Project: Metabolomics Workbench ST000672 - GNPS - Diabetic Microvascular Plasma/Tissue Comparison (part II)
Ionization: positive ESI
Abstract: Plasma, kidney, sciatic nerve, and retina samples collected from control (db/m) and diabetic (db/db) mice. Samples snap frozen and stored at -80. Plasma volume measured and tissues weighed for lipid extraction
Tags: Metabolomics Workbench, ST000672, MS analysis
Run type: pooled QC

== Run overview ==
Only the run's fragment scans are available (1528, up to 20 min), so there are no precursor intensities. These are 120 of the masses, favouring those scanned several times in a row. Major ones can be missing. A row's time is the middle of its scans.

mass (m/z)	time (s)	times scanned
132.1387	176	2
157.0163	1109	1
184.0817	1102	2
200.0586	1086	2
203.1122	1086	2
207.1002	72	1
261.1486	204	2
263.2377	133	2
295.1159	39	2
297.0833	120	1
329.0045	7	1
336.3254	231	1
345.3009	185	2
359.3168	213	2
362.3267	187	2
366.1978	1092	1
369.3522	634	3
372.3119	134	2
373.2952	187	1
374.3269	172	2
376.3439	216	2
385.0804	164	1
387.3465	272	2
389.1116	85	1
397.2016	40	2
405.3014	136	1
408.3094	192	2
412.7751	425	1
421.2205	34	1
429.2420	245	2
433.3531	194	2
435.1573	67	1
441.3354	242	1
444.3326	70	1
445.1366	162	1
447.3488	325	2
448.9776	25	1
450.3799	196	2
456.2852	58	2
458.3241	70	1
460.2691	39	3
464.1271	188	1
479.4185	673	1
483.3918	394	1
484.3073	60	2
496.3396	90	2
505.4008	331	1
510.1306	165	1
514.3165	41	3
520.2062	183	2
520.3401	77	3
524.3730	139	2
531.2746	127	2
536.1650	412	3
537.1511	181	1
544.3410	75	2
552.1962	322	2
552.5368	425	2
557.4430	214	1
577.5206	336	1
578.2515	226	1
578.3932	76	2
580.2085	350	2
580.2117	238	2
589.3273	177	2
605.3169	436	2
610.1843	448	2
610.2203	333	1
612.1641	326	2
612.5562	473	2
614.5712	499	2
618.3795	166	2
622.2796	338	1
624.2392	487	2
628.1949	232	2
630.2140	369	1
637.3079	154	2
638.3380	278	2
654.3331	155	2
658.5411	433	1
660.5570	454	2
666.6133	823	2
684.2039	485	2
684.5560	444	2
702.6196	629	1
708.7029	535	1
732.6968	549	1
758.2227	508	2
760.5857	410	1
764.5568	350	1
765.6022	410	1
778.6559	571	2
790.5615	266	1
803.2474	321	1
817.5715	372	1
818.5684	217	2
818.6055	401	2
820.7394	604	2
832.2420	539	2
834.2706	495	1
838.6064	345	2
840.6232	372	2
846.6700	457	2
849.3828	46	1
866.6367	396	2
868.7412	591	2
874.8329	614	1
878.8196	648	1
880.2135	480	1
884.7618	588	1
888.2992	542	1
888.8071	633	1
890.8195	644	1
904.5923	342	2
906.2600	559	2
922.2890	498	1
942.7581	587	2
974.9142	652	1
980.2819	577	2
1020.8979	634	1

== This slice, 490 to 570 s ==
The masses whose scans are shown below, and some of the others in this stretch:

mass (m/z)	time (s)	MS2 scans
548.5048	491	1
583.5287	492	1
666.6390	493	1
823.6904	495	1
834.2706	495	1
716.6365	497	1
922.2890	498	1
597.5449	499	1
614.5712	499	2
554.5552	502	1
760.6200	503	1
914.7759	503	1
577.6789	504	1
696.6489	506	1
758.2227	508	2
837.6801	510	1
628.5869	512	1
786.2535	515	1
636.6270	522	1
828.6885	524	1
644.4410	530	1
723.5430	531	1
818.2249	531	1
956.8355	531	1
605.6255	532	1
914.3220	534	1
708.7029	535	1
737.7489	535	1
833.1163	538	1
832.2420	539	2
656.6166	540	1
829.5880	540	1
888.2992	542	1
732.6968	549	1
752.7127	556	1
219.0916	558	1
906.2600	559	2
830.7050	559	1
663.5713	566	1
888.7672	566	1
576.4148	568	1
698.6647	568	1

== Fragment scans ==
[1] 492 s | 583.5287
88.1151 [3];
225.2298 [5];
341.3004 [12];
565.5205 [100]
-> Ion C36H71O5+, likely [M+H]+ of C36H70O5; structure open. Confidence 0.78.
Assigned peaks: 565.5205 C36H69O4+ (loss of H2O)

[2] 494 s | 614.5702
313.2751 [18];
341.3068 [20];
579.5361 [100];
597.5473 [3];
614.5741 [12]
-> Tentative composition C37H76NO5+.
Assigned peaks: 614.5741 C37H76NO5+ (precursor); 579.5361 C37H71O4+ (loss of H2O + NH3); 341.3068 C21H41O3+; 313.2751 C19H37O3+

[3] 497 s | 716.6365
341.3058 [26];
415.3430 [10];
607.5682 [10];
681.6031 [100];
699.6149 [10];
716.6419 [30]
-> Ion C42H86NO7+, likely [M+NH4]+ of C42H82O7; structure open. Confidence 0.99. Class: Glycerolipids.
Structure candidates for C42H82O7 [M+NH4]+, most likely first: 0.12 CCCCCCCCCCCCCCCCCC(=O)OCC(O)COCC(O)COC(=O)CCCCCCCCCCCCCCCCC; 0.07 CCCCCCCCCCCCCCCCCC(=O)OCC(COCC(O)CO)OC(=O)CCCCCCCCCCCCCCCCC; 0.06 CCCCCCCCCCCCCCCCCC(=O)OC(CO)COCC(CO)OC(=O)CCCCCCCCCCCCCCCCC; 0.04 CCCCCCCCCCCCCCCCCC(=O)OCC(O)COCC(CO)OC(=O)CCCCCCCCCCCCCCCCC; 0.03 CCCCCCCCCCCCCCCCCC(=O)OCC(COC(=O)CCCCCCCCCCCCCCCCC)OCC(O)CO (in silico); 0.68 not listed
Assigned peaks: 716.6419 C42H86NO7+ (precursor); 699.6149 C42H83O7+ (loss of NH3); 681.6031 C42H81O6+ (loss of H2O + NH3); 607.5682 C39H75O4+; 415.3430 C24H47O5+; 341.3058 C21H41O3+

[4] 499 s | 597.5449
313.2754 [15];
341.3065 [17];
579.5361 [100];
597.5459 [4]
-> Ion C37H73O5+, likely [M+H]+ of C37H72O5; structure open. Confidence 1.00. Class: Glycerolipids.
Assigned peaks: 597.5459 C37H73O5+ (precursor); 579.5361 C37H71O4+ (loss of H2O); 341.3065 C21H41O3+; 313.2754 C19H37O3+

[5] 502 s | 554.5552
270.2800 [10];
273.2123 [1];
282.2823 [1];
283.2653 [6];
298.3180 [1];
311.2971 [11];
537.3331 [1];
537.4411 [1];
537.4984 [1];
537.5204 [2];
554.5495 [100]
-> Candidate ion formulas, none certain: C35H72NO3+ 0.30. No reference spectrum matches.

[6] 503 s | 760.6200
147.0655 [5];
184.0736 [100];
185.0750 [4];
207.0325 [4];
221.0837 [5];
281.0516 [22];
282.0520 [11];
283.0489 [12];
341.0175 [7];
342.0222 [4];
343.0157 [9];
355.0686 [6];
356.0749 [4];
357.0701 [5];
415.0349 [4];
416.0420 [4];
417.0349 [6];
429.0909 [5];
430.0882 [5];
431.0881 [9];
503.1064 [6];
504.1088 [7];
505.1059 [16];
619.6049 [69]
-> The ion is best explained as C43H87NO7P+.
Assigned peaks: 619.6049 C41H79O3+ (loss of C2H8NO4P); 184.0736 C5H15NO4P+; 147.0655 C6H11O4+

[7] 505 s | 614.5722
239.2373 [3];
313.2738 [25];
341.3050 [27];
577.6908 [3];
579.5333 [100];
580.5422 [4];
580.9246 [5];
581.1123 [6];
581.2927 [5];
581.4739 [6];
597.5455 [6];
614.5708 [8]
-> Comes out with scan 4, and together they fit one molecule, C37H72O5, as [M+H]+ there and [M+NH4]+ here. DG 16:0_18:0, C37H72O5, [M+NH4]+; diacylglycerol by its class-specific fragments.
Assigned peaks: 614.5708 C37H76NO5+ (precursor); 597.5455 C37H73O5+ (loss of NH3); 341.3050 C21H41O3+; 313.2738 C19H37O3+

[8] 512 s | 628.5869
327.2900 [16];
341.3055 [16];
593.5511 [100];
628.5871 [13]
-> Ion C38H78NO5+, likely [M+NH4]+ of C38H74O5; structure open. Confidence 0.99. Class: Glycerolipids.
Assigned peaks: 628.5871 C38H78NO5+ (precursor); 593.5511 C38H73O4+ (loss of H2O + NH3); 341.3055 C21H41O3+; 327.2900 C20H39O3+

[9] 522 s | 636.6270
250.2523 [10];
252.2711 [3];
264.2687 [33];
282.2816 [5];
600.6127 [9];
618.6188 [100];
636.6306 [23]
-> Level 3: Cer 41:1;O2 | C41H81NO3 | [M+H]+. Only the total of carbons and double bonds is known.
Assigned peaks: 636.6306 C41H82NO3+ (precursor); 618.6188 C41H80NO2+ (loss of H2O); 600.6127 C41H78NO+ (loss of 2 H2O); 282.2816 C18H36NO+; 264.2687 C18H34N+

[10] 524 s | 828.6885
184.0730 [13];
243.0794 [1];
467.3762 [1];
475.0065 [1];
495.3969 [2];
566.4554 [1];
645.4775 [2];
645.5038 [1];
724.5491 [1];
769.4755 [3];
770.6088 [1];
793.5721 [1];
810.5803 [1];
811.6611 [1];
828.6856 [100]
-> Lipid: PC O-40:2 (C48H94NO7P, [M+H]+).
Assigned peaks: 828.6856 C48H95NO7P+ (precursor); 811.6611 C48H92O7P+ (loss of NH3); 770.6088 C44H85NO7P+ (loss of C4H10); 566.4554 C30H65NO6P+; 495.3969 C30H56O3P+; 184.0730 C5H15NO4P+

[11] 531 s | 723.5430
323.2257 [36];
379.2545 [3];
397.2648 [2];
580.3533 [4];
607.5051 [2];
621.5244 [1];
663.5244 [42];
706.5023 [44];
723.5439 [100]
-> Precursor loses C2H4O2 to 663.5244. Candidate ion formulas, none certain: C39H77N2NaO6P+ 0.13. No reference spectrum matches.

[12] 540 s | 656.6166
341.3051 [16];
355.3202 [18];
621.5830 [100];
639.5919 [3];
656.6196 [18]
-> Tentative composition C40H82NO5+.
Assigned peaks: 656.6196 C40H82NO5+ (precursor); 621.5830 C40H77O4+ (loss of H2O + NH3); 355.3202 C22H43O3+; 341.3051 C21H41O3+

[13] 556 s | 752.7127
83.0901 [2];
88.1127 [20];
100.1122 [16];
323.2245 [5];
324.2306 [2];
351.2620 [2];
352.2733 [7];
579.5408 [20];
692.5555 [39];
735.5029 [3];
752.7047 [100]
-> Small ions: 100.1122 C6H14N+, 88.1127 C5H14N+. Formula: undetermined. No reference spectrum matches.

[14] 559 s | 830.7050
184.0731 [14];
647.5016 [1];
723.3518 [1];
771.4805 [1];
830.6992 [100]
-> Probably PC O-40:1, C48H96NO7P, as [M+H]+. Confidence 0.80.
Assigned peaks: 830.6992 C48H97NO7P+ (precursor); 647.5016 C36H72O7P+ (loss of C12H25N); 184.0731 C5H15NO4P+

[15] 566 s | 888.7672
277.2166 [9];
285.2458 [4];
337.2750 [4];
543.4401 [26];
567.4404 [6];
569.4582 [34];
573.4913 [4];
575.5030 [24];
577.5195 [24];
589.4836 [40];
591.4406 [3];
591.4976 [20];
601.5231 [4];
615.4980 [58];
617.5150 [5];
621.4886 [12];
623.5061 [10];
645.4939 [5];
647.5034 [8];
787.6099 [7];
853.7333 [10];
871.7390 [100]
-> Ion C55H102NO7+, likely [M+NH4]+ of C55H98O7; structure open. Confidence 0.97. Class: Glycerolipids.
Assigned peaks: 871.7390 C55H99O7+ (loss of NH3); 853.7333 C55H97O6+ (loss of H2O + NH3); 617.5150 C39H69O5+; 615.4980 C39H67O5+; 591.4976 C37H67O5+; 589.4836 C37H65O5+; 577.5195 C37H69O4+; 575.5030 C37H67O4+; 573.4913 C37H65O4+; 543.4401 C35H59O4+; 277.2166 C18H29O2+

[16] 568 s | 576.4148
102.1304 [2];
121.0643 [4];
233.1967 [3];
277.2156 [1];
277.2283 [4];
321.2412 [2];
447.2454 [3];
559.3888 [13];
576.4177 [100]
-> Precursor loses NH3 to 559.3888. Formula: undetermined. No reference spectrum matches.

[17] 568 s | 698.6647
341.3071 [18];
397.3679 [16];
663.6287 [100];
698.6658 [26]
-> Tentative composition C43H88NO5+.
Assigned peaks: 698.6658 C43H88NO5+ (precursor); 663.6287 C43H83O4+ (loss of H2O + NH3); 397.3679 C25H49O3+; 341.3071 C21H41O3+

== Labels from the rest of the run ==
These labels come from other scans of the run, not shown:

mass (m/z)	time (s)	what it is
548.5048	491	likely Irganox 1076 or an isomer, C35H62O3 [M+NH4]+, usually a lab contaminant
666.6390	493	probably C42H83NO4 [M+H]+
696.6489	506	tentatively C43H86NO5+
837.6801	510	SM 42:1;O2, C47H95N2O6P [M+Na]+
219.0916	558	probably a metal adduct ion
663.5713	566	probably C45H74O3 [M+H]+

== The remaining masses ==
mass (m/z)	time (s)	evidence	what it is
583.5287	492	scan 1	probably C36H70O5 [M+H]+
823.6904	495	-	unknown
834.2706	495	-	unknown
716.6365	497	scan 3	probably C42H82O7 [M+NH4]+
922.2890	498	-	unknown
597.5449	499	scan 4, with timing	probably [M+H]+ of the molecule that gives 614.5712 (DG 16:0_18:0)
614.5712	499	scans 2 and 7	DG 16:0_18:0, C37H72O5 [M+NH4]+
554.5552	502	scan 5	unknown
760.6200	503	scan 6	C43H87NO7P+
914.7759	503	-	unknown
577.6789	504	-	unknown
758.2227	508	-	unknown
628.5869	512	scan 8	probably C38H74O5 [M+NH4]+
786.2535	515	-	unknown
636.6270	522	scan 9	Cer 41:1;O2, C41H81NO3 [M+H]+
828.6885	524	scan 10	PC O-40:2, C48H94NO7P [M+H]+
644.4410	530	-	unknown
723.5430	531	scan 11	unknown
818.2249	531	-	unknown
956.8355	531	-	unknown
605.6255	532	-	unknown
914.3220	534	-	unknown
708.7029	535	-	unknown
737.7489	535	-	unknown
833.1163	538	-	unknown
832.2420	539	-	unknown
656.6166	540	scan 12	tentatively C40H82NO5+
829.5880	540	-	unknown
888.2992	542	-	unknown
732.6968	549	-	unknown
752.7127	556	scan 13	unknown
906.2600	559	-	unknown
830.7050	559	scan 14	likely PC O-40:1, C48H96NO7P [M+H]+
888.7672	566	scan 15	probably C55H98O7 [M+NH4]+
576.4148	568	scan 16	unknown
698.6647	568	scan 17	tentatively C43H88NO5+

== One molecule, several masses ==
- At 499 s, 2 masses probably come from one molecule, DG 16:0_18:0 (C37H72O5): 614.5712 [M+NH4]+ and 597.5449 [M+H]+.